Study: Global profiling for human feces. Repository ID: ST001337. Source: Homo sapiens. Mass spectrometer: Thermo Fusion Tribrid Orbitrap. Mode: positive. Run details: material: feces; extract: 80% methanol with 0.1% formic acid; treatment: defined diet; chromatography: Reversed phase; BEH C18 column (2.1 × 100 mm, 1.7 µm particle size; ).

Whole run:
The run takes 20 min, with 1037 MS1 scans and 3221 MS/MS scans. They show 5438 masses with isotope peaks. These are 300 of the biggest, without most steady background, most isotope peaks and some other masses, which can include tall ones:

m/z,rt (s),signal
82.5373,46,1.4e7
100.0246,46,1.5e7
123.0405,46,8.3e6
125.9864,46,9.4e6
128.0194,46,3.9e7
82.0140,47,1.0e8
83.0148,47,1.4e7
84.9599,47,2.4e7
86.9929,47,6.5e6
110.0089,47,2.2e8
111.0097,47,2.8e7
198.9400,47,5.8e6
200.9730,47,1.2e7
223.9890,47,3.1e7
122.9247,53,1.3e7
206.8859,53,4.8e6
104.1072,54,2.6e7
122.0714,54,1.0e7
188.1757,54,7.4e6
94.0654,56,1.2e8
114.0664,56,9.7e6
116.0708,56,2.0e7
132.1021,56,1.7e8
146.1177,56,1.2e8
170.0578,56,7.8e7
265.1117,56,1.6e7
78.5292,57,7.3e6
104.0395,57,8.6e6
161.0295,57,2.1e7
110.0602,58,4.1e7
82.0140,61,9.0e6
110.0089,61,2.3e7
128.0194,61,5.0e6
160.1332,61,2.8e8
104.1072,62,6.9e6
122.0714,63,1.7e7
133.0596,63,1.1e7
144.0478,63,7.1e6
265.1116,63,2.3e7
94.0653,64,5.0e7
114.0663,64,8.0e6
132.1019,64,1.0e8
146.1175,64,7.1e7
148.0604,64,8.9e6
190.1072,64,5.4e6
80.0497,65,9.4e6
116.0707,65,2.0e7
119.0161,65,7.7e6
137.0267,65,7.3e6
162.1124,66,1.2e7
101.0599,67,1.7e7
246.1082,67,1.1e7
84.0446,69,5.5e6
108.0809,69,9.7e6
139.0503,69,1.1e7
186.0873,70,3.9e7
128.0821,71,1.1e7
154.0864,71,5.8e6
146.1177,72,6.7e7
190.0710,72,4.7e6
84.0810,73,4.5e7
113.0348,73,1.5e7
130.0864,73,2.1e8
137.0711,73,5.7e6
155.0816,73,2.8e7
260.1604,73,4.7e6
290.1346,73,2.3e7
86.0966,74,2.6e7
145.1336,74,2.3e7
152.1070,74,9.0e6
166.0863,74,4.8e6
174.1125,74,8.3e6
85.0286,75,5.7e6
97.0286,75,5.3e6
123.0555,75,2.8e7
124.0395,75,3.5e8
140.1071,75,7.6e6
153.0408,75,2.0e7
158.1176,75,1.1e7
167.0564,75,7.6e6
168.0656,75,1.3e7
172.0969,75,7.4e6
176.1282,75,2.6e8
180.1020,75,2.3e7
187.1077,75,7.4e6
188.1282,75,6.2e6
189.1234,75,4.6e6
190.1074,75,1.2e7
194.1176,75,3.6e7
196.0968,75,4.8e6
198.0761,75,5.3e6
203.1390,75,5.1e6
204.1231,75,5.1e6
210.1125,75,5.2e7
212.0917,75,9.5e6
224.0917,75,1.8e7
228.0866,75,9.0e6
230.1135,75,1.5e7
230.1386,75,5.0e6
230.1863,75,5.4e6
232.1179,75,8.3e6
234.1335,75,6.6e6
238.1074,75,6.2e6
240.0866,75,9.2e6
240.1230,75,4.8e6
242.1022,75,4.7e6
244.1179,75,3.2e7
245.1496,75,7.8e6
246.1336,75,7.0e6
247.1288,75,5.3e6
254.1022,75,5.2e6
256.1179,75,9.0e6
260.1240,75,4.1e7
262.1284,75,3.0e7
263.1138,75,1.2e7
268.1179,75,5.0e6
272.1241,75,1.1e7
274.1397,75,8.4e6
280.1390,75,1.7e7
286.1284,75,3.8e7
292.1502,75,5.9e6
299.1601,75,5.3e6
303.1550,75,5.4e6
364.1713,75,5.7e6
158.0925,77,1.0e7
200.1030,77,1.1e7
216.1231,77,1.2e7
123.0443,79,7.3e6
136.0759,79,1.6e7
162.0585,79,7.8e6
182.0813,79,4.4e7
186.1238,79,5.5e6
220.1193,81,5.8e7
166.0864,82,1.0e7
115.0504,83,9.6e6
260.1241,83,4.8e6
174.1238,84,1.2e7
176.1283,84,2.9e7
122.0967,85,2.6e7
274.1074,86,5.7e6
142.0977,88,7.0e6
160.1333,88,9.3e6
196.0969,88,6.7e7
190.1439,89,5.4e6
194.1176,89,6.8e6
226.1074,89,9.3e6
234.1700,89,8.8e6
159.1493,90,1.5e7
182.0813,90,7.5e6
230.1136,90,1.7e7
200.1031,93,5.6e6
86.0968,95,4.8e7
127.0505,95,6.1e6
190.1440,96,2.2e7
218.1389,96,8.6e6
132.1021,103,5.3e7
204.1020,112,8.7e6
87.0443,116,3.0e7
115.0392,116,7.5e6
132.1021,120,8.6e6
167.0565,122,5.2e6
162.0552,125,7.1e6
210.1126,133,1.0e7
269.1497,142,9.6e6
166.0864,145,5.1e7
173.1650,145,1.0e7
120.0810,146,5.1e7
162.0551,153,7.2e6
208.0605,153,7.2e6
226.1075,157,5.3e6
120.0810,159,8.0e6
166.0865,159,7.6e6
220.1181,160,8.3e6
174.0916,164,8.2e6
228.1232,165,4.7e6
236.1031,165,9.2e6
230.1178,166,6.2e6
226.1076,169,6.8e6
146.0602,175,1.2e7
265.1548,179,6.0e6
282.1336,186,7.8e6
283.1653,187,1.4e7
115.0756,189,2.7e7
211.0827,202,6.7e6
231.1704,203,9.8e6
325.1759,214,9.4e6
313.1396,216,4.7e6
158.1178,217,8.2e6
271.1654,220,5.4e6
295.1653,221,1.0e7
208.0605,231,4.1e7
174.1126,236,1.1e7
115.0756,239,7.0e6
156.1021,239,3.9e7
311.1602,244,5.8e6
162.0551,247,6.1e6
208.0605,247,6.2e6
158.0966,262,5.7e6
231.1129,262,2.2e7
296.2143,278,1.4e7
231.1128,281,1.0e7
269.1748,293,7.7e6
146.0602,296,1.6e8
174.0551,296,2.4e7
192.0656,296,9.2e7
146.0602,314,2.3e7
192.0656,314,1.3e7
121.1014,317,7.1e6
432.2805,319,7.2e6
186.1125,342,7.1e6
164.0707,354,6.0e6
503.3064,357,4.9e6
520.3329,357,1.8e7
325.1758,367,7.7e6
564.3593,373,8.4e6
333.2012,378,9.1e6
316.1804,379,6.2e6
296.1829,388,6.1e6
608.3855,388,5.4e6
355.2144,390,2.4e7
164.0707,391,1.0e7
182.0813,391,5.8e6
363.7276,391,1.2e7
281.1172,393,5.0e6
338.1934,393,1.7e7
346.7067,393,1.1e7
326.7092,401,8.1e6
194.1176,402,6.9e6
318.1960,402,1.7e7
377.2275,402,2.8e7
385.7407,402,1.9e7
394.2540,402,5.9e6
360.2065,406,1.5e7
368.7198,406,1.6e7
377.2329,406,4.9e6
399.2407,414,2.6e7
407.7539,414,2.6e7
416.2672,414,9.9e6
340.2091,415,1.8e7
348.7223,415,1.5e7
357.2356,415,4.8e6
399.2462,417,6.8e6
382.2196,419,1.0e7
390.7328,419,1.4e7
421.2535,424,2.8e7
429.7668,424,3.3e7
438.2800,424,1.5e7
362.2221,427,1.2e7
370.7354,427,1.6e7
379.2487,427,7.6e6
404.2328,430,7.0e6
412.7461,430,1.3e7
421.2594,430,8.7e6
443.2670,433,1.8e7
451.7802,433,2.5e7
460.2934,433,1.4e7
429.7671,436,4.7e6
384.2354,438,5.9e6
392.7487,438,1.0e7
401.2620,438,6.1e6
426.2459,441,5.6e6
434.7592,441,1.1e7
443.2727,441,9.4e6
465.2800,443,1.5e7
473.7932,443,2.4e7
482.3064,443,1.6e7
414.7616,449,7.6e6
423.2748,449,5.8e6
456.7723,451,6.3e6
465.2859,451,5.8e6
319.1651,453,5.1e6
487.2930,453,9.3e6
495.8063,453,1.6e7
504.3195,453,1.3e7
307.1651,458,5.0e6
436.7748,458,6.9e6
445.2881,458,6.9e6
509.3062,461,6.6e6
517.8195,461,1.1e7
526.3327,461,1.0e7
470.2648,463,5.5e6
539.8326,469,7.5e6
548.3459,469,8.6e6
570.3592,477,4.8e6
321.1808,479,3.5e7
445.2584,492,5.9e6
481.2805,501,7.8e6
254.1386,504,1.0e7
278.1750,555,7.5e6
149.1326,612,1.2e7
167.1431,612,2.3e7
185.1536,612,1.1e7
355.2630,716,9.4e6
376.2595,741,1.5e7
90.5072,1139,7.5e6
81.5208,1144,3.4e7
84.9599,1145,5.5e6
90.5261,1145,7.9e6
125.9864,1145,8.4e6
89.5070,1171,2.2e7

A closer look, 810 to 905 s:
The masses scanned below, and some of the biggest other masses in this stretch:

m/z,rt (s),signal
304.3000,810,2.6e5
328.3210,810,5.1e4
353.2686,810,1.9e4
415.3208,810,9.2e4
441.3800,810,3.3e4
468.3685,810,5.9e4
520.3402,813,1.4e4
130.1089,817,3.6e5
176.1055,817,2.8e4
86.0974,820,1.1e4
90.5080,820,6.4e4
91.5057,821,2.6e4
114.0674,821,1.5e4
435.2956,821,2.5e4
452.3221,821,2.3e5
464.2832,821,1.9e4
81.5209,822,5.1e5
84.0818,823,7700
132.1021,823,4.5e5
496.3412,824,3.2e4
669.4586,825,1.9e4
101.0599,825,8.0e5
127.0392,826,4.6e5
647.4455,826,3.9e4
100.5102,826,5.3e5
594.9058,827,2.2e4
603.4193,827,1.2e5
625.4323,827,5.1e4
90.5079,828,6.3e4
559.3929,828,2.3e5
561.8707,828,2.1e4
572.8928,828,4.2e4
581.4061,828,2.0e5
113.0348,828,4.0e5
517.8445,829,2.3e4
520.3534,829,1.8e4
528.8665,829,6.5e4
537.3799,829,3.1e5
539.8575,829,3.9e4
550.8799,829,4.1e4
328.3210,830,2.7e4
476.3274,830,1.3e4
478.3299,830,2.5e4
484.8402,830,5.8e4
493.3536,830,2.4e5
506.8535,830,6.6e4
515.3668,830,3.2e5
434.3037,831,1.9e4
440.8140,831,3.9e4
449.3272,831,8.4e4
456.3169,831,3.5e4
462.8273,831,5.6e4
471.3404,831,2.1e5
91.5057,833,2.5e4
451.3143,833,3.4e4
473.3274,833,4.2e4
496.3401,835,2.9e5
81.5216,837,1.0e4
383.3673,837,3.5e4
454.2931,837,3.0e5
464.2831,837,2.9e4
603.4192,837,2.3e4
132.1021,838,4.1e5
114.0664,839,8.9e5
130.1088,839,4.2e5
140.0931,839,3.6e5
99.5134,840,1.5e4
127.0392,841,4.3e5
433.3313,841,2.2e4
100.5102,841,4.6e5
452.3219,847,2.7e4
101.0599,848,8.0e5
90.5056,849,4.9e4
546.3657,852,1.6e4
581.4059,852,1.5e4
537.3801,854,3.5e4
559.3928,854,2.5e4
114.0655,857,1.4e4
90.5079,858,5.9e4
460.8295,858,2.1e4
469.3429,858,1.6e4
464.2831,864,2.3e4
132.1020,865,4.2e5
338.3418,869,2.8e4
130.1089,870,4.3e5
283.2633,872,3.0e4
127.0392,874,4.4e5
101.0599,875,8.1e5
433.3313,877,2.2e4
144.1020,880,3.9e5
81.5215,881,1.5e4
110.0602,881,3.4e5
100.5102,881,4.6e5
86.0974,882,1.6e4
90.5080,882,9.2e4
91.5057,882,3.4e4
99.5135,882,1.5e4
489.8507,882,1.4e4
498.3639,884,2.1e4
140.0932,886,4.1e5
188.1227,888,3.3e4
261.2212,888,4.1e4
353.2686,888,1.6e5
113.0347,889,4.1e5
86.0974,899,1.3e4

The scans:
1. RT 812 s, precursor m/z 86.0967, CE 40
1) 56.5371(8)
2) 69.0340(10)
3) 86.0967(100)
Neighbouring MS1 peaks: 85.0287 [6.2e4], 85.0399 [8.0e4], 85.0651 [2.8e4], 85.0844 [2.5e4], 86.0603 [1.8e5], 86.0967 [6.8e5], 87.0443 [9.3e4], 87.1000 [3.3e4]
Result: Composition C5H12N+; not identified further. A better scan would help confirm this.

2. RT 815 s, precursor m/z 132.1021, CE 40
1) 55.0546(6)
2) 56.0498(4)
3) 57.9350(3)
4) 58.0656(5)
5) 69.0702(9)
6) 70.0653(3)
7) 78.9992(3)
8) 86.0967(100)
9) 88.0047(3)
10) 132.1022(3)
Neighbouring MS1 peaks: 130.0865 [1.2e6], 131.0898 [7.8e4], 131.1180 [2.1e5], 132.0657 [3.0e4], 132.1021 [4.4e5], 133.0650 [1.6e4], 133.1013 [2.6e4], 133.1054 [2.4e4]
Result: Tentatively Isoleucine, CCC(C)C(N)C(=O)O or a related isomer (C6H13NO2, [M+H]+). Confidence 0.52.
Peak formulas, by exact mass: 55.0546 C4H7+ (loss of C2H7NO2); 56.0498 C3H6N+ (loss of C3H8O2); 58.0656 C3H8N+ (loss of C3H6O2); 69.0702 C5H9+ (loss of CH5NO2); 86.0967 C5H12N+ (loss of CH2O2); 132.1022 C6H14NO2+ (precursor)
Chance of each structure for C6H13NO2 [M+H]+: Isoleucine, CCC(C)C(N)C(=O)O: 26%; Leucine, CC(C)CC(N)C(=O)O: 9%; Norleucine, CCCCC(N)C(=O)O: 3%; something else: 62%

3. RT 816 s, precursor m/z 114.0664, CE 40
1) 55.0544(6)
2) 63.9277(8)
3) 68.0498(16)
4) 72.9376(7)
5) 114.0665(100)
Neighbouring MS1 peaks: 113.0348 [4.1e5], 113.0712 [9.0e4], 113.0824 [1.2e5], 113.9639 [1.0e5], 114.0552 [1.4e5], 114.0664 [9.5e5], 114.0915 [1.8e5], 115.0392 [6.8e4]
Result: Ion C4H8N3O+, likely [M+H]+ of C4H7N3O; structure open.

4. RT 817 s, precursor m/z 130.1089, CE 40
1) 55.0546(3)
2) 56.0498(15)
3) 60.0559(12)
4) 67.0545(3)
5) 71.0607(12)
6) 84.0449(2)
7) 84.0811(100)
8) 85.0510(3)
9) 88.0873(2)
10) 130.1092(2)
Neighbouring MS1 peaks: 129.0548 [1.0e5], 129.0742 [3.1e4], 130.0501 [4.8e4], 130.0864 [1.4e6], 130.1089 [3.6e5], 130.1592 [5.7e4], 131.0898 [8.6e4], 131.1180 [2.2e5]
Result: Ion C4H12N5+, likely [M+H]+ of C4H11N5; structure open. Some main peaks are unassigned, so the spectrum may be mixed. The spectrum may be mixed.

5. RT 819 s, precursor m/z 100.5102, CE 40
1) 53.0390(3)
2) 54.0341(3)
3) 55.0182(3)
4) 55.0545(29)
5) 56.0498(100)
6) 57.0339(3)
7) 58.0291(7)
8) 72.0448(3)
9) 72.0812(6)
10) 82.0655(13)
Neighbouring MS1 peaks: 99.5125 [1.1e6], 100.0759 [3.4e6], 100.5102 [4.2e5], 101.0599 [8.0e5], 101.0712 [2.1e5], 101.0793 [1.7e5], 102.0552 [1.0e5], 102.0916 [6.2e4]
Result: Not annotated. The spectrum may be mixed.

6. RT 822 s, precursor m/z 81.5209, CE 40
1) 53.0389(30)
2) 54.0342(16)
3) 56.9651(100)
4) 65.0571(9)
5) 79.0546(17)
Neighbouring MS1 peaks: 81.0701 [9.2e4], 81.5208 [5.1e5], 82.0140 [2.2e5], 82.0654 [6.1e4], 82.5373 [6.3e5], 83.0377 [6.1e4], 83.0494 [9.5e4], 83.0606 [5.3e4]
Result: No annotation.

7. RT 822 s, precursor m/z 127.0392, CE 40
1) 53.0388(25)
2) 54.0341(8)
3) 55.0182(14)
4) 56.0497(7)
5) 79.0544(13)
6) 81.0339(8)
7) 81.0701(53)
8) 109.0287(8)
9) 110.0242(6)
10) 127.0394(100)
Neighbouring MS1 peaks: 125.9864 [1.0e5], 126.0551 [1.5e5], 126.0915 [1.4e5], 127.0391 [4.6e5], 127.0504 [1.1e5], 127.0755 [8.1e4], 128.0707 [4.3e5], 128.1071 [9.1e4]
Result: Composition C6H7O3+; not identified further.

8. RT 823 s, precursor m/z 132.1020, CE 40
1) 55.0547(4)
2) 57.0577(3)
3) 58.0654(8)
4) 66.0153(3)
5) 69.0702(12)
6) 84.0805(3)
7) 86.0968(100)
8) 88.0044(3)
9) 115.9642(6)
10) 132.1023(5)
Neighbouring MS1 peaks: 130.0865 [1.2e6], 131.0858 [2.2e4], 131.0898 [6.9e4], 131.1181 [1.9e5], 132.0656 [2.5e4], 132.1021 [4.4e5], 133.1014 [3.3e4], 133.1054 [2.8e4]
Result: Tentatively Isoleucine, CCC(C)C(N)C(=O)O or a related isomer (C6H13NO2, [M+H]+). Confidence 0.52. Class: Carboxylic acids and derivatives.
Peak formulas, by exact mass: 55.0547 C4H7+ (loss of C2H7NO2); 58.0654 C3H8N+ (loss of C3H6O2); 69.0702 C5H9+ (loss of CH5NO2); 86.0968 C5H12N+ (loss of CH2O2); 132.1023 C6H14NO2+ (precursor)
Chance of each structure for C6H13NO2 [M+H]+: Isoleucine, CCC(C)C(N)C(=O)O: 26%; Leucine, CC(C)CC(N)C(=O)O: 9%; Norleucine, CCCCC(N)C(=O)O: 3%; something else: 62%

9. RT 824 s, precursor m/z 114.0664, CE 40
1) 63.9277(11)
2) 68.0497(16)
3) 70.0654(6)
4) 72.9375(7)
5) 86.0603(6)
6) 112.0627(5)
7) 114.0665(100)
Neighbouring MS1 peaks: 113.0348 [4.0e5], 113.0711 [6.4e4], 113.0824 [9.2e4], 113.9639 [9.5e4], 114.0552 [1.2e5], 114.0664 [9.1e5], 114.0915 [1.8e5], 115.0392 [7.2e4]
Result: Ion C4H8N3O+, likely [M+H]+ of C4H7N3O; structure open.

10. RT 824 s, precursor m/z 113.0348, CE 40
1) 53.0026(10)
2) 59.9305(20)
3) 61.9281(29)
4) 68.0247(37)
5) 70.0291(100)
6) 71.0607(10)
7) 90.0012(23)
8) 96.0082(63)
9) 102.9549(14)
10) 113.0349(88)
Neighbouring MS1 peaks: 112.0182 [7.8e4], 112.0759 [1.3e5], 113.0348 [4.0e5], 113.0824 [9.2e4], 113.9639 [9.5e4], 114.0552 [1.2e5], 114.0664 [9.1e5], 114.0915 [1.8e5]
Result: Tentatively Uracil, O=c1cc[nH]c(=O)[nH]1 (C4H4N2O2, [M+H]+). Confidence 0.52.
Peak formulas, by exact mass: 53.0026 C3HO+ (loss of CH4N2O); 70.0291 C3H4NO+ (loss of HNCO); 96.0082 C4H2NO2+ (loss of NH3); 113.0349 C4H5N2O2+ (precursor)
Chance of each structure for C4H4N2O2 [M+H]+: Uracil, O=c1cc[nH]c(=O)[nH]1: 52%; 4-iminooxazin-3-one, N=c1cco[nH]c1=O: 6%; something else: 42%

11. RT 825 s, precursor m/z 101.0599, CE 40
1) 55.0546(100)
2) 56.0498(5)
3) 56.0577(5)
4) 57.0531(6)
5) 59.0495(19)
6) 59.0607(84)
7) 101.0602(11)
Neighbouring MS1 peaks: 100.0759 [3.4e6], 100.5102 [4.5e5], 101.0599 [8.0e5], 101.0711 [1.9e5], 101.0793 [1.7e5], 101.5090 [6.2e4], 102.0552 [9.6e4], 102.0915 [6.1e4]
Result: Composition C5H9O2+; not identified further. A better scan would help confirm this. Confidence 0.98.
Peak formulas, by exact mass: 55.0546 C4H7+ (loss of CH2O2); 59.0495 C3H7O+ (loss of C2H2O); 101.0602 C5H9O2+ (precursor)

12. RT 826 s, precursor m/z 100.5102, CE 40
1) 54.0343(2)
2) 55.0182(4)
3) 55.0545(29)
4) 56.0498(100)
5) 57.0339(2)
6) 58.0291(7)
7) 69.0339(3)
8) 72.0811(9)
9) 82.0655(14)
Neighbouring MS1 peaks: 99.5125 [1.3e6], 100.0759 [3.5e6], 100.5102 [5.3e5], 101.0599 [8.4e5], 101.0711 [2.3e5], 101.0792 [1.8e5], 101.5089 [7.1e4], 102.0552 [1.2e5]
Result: Unassigned. The spectrum may be mixed.

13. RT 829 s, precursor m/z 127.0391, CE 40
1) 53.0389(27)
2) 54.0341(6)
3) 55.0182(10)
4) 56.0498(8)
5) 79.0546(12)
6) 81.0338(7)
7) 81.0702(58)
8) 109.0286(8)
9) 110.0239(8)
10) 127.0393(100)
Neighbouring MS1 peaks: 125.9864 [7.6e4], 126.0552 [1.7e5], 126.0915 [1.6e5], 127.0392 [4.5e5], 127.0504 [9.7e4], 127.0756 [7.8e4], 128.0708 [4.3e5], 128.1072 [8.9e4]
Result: Composition C6H7O3+; not identified further.

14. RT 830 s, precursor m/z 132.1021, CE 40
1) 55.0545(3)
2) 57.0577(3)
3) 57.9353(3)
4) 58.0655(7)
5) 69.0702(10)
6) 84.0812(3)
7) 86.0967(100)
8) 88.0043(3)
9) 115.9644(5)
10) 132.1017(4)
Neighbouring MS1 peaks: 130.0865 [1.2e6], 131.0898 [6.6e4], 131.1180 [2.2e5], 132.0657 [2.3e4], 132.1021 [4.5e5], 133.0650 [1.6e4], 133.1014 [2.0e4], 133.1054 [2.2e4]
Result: Tentatively Isoleucine, CCC(C)C(N)C(=O)O or a related isomer (C6H13NO2, [M+H]+). Confidence 0.52.
Peak formulas, by exact mass: 58.0655 C3H8N+ (loss of C3H6O2); 69.0702 C5H9+ (loss of CH5NO2); 86.0967 C5H12N+ (loss of CH2O2); 132.1017 C6H14NO2+ (precursor)
Chance of each structure for C6H13NO2 [M+H]+: Isoleucine, CCC(C)C(N)C(=O)O: 26%; Leucine, CC(C)CC(N)C(=O)O: 9%; Norleucine, CCCCC(N)C(=O)O: 3%; something else: 62%

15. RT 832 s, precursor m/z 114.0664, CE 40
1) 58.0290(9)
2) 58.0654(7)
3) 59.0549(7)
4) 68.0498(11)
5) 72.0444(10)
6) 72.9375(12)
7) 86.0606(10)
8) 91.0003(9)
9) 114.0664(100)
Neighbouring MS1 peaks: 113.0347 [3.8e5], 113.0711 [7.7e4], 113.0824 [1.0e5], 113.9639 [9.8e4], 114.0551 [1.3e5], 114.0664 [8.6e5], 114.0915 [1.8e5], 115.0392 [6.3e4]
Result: Ion C4H8N3O+, likely [M+H]+ of C4H7N3O; structure open.

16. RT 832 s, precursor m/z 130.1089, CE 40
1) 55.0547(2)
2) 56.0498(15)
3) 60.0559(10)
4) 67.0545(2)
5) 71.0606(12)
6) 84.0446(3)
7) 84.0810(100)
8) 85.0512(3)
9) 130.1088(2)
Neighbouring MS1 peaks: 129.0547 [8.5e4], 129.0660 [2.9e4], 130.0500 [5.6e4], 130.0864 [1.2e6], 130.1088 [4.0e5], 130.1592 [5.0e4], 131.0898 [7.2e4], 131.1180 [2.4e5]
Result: Ion C4H12N5+, likely [M+H]+ of C4H11N5; structure open. Some main peaks are unassigned, so the spectrum may be mixed. The spectrum may be mixed.

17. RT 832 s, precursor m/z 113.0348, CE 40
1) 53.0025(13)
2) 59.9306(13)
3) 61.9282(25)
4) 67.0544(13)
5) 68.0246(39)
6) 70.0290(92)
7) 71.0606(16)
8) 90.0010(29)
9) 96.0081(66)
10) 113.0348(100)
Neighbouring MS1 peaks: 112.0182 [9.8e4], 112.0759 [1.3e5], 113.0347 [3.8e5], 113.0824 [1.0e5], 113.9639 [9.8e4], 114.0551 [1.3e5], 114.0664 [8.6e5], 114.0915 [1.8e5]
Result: Tentatively Uracil, O=c1cc[nH]c(=O)[nH]1 (C4H4N2O2, [M+H]+). Confidence 0.51.
Peak formulas, by exact mass: 53.0025 C3HO+ (loss of CH4N2O); 70.0290 C3H4NO+ (loss of HNCO); 96.0081 C4H2NO2+ (loss of NH3); 113.0348 C4H5N2O2+ (precursor)
Chance of each structure for C4H4N2O2 [M+H]+: Uracil, O=c1cc[nH]c(=O)[nH]1: 51%; 4-iminooxazin-3-one, N=c1cco[nH]c1=O: 6%; something else: 43%

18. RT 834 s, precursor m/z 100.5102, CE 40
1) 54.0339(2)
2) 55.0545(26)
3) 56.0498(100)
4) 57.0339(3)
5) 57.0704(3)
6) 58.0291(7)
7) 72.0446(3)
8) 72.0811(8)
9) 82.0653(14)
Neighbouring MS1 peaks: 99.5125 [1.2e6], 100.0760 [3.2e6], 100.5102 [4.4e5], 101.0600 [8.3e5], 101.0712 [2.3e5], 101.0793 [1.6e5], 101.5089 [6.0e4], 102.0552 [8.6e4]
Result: Unknown. The spectrum may be mixed.

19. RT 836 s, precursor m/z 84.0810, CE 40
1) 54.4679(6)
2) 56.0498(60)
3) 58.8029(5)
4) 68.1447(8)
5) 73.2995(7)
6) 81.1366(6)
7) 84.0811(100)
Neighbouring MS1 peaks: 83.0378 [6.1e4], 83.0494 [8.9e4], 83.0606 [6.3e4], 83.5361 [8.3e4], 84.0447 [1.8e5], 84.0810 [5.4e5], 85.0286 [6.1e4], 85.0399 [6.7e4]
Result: Composition C5H10N+; not identified further. A better scan would help confirm this. Confidence 0.98.
Peak formulas, by exact mass: 56.0498 C3H6N+ (loss of C2H4); 84.0811 C5H10N+ (precursor)
Chance of each structure for C5H9N [M+H]+: Pentanenitrile, CCCCC#N: 14%; 2-Methylbutyronitrile, CCC(C)C#N: 6%; something else: 80%

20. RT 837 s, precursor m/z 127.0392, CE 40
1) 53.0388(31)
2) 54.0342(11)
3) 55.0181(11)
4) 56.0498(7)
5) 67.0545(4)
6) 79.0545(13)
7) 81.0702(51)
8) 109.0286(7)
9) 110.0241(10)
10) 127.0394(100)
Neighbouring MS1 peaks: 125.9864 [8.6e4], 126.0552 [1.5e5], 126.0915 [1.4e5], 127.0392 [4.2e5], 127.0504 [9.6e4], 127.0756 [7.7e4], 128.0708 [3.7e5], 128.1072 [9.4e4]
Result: Composition C6H7O3+; not identified further.

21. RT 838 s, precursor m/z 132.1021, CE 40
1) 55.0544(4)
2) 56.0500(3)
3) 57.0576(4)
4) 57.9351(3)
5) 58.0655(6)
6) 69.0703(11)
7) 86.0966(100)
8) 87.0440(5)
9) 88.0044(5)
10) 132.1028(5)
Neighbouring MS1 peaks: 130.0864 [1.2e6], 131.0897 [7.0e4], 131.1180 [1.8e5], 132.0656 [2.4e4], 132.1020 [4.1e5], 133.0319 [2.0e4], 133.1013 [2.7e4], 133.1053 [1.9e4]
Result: Tentatively Isoleucine, CCC(C)C(N)C(=O)O or a related isomer (C6H13NO2, [M+H]+). Confidence 0.52.
Peak formulas, by exact mass: 55.0544 C4H7+ (loss of C2H7NO2); 58.0655 C3H8N+ (loss of C3H6O2); 69.0703 C5H9+ (loss of CH5NO2); 86.0966 C5H12N+ (loss of CH2O2); 87.0440 C4H7O2+ (loss of C2H7N); 132.1028 C6H14NO2+ (precursor)
Chance of each structure for C6H13NO2 [M+H]+: Isoleucine, CCC(C)C(N)C(=O)O: 26%; Leucine, CC(C)CC(N)C(=O)O: 9%; Norleucine, CCCCC(N)C(=O)O: 3%; something else: 62%

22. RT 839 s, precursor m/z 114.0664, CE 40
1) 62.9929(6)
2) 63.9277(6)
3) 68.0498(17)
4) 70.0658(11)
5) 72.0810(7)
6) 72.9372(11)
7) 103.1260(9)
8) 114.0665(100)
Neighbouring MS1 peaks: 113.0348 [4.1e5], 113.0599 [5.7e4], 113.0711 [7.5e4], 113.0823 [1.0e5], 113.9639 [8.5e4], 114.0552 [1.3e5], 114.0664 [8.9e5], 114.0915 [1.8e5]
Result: Composition C4H8N3O+; not identified further. A better scan would help confirm this.

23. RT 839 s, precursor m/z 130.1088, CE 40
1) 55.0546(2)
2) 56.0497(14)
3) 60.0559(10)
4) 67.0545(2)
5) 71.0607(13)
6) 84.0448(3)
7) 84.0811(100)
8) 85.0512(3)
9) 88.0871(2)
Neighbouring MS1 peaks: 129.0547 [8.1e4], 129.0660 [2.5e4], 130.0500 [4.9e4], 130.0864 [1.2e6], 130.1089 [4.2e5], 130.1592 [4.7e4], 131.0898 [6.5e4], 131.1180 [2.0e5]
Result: Ion C4H12N5+, likely [M+H]+ of C4H11N5; structure open. Some main peaks are unassigned, so the spectrum may be mixed. The spectrum may be mixed.

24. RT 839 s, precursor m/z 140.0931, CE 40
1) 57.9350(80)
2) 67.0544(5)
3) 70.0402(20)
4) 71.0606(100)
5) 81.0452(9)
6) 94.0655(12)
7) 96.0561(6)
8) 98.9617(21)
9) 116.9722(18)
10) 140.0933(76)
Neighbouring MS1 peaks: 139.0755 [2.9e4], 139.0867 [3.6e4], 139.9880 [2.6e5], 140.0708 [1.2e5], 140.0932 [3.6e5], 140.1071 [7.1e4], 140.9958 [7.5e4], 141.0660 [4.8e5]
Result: Ion C5H10N5+, likely [M+H]+ of C5H9N5; structure open. The spectrum may be mixed.

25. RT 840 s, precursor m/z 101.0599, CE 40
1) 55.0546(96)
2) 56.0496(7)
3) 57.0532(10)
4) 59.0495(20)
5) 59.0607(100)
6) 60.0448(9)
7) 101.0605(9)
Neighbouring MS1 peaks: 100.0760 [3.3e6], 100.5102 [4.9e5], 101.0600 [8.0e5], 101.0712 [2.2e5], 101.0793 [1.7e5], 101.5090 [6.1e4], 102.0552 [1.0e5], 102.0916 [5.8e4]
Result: Composition C5H9O2+; not identified further. A better scan would help confirm this. Confidence 0.98.
Peak formulas, by exact mass: 55.0546 C4H7+ (loss of CH2O2); 59.0495 C3H7O+ (loss of C2H2O); 101.0605 C5H9O2+ (precursor)

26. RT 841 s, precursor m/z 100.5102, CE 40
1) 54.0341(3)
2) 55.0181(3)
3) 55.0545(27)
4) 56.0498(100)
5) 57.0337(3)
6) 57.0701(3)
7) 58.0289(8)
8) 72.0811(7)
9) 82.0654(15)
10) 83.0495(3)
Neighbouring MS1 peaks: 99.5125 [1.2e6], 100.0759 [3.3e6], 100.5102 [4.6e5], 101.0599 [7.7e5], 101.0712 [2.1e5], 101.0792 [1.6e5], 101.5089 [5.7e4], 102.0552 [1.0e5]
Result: Unassigned. The spectrum may be mixed.

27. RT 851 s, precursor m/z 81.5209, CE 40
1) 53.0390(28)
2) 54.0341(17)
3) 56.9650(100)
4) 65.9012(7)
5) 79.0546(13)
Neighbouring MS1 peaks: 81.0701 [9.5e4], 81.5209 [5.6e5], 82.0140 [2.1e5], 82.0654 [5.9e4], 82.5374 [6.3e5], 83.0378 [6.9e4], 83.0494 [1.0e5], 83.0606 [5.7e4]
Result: Unknown.

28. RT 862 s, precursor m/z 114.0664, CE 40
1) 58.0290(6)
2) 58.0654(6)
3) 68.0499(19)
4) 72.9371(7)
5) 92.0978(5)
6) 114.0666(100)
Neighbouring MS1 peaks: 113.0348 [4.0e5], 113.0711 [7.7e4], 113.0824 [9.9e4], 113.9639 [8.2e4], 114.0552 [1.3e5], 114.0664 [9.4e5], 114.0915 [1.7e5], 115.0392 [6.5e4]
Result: Ion C4H8N3O+, likely [M+H]+ of C4H7N3O; structure open.

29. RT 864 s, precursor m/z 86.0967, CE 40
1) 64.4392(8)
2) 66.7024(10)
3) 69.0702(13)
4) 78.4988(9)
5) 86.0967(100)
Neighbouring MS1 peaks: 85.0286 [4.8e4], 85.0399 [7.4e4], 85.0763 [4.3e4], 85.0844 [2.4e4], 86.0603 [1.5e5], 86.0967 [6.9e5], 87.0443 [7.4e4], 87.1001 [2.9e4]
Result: Composition C5H12N+; not identified further. A better scan would help confirm this.

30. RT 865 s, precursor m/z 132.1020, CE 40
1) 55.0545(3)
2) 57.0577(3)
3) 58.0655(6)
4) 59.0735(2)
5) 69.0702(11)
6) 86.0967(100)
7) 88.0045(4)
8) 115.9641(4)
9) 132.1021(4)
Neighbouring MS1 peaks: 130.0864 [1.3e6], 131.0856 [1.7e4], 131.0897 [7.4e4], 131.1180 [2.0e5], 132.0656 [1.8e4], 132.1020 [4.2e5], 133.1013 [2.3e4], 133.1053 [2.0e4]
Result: Tentatively Isoleucine, CCC(C)C(N)C(=O)O or a related isomer (C6H13NO2, [M+H]+). Confidence 0.52. Class: Carboxylic acids and derivatives.
Peak formulas, by exact mass: 58.0655 C3H8N+ (loss of C3H6O2); 69.0702 C5H9+ (loss of CH5NO2); 86.0967 C5H12N+ (loss of CH2O2); 132.1021 C6H14NO2+ (precursor)
Chance of each structure for C6H13NO2 [M+H]+: Isoleucine, CCC(C)C(N)C(=O)O: 26%; Leucine, CC(C)CC(N)C(=O)O: 9%; Norleucine, CCCCC(N)C(=O)O: 3%; something else: 62%

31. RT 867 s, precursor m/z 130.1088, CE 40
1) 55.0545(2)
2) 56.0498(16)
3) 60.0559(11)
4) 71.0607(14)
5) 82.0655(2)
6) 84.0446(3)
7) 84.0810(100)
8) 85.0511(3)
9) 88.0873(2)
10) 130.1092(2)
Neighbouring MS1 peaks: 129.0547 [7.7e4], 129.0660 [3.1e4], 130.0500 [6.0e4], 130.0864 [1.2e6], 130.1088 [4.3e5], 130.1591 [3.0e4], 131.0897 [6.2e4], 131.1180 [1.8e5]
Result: Ion C4H12N5+, likely [M+H]+ of C4H11N5; structure open. Some main peaks are unassigned, so the spectrum may be mixed. The spectrum may be mixed.

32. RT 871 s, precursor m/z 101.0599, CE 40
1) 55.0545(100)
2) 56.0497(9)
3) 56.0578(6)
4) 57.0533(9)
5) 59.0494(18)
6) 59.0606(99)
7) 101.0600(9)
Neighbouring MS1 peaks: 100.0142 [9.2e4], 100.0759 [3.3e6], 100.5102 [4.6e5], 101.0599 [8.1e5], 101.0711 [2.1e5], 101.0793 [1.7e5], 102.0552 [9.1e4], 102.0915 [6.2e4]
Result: Composition C5H9O2+; not identified further. A better scan would help confirm this. Confidence 0.98.
Peak formulas, by exact mass: 55.0545 C4H7+ (loss of CH2O2); 59.0494 C3H7O+ (loss of C2H2O); 101.0600 C5H9O2+ (precursor)

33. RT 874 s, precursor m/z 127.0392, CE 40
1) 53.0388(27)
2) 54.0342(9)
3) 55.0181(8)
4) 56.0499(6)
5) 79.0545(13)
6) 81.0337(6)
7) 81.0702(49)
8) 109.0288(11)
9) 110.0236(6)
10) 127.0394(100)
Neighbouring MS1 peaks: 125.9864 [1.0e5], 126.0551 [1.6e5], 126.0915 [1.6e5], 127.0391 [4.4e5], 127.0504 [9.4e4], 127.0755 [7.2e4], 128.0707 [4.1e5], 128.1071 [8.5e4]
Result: Composition C6H7O3+; not identified further.

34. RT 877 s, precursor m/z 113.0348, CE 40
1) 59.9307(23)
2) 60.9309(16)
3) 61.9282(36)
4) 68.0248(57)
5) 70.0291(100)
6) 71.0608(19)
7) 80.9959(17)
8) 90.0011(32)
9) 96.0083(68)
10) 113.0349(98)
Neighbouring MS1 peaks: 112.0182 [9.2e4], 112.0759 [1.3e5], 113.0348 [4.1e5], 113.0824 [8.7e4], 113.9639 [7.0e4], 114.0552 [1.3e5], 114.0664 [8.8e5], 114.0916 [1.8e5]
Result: Tentatively Uracil, O=c1cc[nH]c(=O)[nH]1 (C4H4N2O2, [M+H]+).

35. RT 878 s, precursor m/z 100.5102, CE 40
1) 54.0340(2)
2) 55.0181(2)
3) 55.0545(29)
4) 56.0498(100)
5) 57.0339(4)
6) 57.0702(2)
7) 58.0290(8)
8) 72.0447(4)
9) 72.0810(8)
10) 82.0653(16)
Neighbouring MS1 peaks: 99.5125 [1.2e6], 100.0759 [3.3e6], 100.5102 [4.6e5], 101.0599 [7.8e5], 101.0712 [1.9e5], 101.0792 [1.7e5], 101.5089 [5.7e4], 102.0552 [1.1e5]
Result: Unknown. The spectrum may be mixed.

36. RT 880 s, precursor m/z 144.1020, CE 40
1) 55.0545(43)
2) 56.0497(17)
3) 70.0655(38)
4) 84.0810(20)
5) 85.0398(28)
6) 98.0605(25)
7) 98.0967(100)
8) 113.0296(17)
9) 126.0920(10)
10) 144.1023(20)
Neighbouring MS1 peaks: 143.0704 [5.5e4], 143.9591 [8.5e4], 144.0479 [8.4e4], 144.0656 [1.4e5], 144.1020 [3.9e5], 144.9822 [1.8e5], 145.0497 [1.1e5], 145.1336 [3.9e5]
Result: Ion formula probably C7H14NO2+. The call may need more than this one scan. Confidence 0.84. The spectrum may be mixed.
Peak formulas, by exact mass: 55.0545 C4H7+ (loss of C3H7NO2); 56.0497 C3H6N+ (loss of C4H8O2); 70.0655 C4H8N+ (loss of C3H6O2); 84.0810 C5H10N+ (loss of C2H4O2); 98.0605 C5H8NO+ (loss of C2H6O); 98.0967 C6H12N+ (loss of CH2O2); 126.0920 C7H12NO+ (loss of H2O); 144.1023 C7H14NO2+ (precursor)

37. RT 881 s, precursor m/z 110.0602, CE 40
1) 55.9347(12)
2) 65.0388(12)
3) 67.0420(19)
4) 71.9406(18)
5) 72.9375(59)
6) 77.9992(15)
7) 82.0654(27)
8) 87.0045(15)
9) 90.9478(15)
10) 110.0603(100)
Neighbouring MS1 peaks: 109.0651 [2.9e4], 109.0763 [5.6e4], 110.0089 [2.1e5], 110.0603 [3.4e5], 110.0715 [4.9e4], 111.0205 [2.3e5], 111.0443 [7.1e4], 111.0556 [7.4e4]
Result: Ion formula probably C6H8NO+.

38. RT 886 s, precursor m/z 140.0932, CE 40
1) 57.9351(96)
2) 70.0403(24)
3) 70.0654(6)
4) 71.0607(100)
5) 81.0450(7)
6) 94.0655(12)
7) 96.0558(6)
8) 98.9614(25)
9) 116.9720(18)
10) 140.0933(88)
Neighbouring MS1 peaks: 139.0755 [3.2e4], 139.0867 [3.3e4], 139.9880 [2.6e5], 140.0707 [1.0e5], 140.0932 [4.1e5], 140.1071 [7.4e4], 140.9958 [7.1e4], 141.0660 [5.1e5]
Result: Ion C5H10N5+, likely [M+H]+ of C5H9N5; structure open. The spectrum may be mixed.

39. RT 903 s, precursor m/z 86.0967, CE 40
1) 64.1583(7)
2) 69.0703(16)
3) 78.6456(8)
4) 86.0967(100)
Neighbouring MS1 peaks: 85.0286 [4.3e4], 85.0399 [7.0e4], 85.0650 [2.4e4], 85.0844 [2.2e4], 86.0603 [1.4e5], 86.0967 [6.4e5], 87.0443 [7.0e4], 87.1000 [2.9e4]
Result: Composition C5H12N+; not identified further. A better scan would help confirm this. Confidence 0.98.
Peak formulas, by exact mass: 69.0703 C5H9+ (loss of NH3); 86.0967 C5H12N+ (precursor)

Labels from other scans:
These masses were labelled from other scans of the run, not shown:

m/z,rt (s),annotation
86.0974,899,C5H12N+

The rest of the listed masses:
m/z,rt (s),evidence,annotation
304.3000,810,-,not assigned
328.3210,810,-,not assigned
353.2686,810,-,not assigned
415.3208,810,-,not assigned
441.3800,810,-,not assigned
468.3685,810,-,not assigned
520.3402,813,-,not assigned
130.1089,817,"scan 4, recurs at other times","probably C4H11N5 [M+H]+ (the spectrum may be mixed) (perhaps background, or a peak's tail)"
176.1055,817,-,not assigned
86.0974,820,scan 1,probably C5H12N+
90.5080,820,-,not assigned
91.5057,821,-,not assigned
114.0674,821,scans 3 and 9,probably C4H7N3O [M+H]+
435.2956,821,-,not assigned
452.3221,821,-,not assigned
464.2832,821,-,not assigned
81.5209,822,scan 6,not assigned
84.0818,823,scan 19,probably C5H10N+
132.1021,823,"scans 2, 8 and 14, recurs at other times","tentatively Isoleucine or an isomer, C6H13NO2 [M+H]+ (perhaps background, or a peak's tail)"
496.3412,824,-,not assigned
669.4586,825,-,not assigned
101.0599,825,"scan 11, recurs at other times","probably C5H9O2+ (perhaps background, or a peak's tail)"
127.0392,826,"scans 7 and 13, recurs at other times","probably C6H7O3+ (perhaps background, or a peak's tail)"
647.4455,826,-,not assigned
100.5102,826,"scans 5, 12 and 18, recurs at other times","not assigned (perhaps background, or a peak's tail)"
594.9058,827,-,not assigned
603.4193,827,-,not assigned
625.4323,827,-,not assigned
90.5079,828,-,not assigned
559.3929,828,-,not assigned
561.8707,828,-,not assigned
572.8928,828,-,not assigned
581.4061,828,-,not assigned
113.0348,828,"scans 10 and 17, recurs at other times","tentatively Uracil, C4H4N2O2 [M+H]+ (perhaps background, or a peak's tail)"
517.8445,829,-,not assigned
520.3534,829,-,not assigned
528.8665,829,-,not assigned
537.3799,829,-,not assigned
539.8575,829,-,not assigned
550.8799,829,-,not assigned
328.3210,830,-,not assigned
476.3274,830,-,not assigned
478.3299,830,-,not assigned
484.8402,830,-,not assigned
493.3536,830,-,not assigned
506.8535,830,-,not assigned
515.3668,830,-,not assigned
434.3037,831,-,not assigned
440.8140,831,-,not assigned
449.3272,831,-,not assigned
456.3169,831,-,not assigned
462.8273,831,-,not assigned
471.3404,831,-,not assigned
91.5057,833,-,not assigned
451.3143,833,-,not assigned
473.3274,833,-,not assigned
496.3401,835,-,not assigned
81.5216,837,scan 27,not assigned
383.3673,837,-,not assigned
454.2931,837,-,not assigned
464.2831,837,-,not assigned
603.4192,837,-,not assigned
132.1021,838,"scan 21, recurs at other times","tentatively Isoleucine or an isomer, C6H13NO2 [M+H]+ (perhaps background, or a peak's tail)"
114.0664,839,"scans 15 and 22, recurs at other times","probably C4H7N3O [M+H]+ (perhaps background, or a peak's tail)"
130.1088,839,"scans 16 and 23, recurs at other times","probably C4H11N5 [M+H]+ (the spectrum may be mixed) (perhaps background, or a peak's tail)"
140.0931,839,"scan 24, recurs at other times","probably C5H9N5 [M+H]+ (the spectrum may be mixed) (perhaps background, or a peak's tail)"
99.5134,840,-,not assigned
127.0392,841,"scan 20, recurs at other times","probably C6H7O3+ (perhaps background, or a peak's tail)"
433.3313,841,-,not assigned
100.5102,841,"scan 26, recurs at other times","not assigned (perhaps background, or a peak's tail)"
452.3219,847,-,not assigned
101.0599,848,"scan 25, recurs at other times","probably C5H9O2+ (perhaps background, or a peak's tail)"
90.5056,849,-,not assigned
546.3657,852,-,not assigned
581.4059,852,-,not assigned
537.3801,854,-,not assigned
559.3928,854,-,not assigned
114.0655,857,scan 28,probably C4H7N3O [M+H]+
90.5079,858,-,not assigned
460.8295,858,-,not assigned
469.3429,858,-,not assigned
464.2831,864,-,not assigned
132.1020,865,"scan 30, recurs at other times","tentatively Isoleucine or an isomer, C6H13NO2 [M+H]+ (perhaps background, or a peak's tail)"
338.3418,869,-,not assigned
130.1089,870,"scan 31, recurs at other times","probably C4H11N5 [M+H]+ (the spectrum may be mixed) (perhaps background, or a peak's tail)"
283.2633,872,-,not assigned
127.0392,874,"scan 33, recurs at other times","probably C6H7O3+ (perhaps background, or a peak's tail)"
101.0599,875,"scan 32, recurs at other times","probably C5H9O2+ (perhaps background, or a peak's tail)"
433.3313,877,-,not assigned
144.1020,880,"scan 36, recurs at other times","tentatively C7H14NO2+ (the spectrum may be mixed) (perhaps background, or a peak's tail)"
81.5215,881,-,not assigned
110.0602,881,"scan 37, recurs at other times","tentatively C6H8NO+ (perhaps background, or a peak's tail)"
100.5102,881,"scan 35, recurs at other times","not assigned (perhaps background, or a peak's tail)"
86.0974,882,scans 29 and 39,probably C5H12N+
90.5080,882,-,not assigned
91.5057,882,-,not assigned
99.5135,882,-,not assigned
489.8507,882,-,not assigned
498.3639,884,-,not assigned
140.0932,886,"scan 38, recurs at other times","probably C5H9N5 [M+H]+ (the spectrum may be mixed) (perhaps background, or a peak's tail)"
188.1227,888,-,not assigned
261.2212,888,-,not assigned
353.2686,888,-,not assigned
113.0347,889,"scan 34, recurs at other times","tentatively Uracil, C4H4N2O2 [M+H]+ (perhaps background, or a peak's tail)"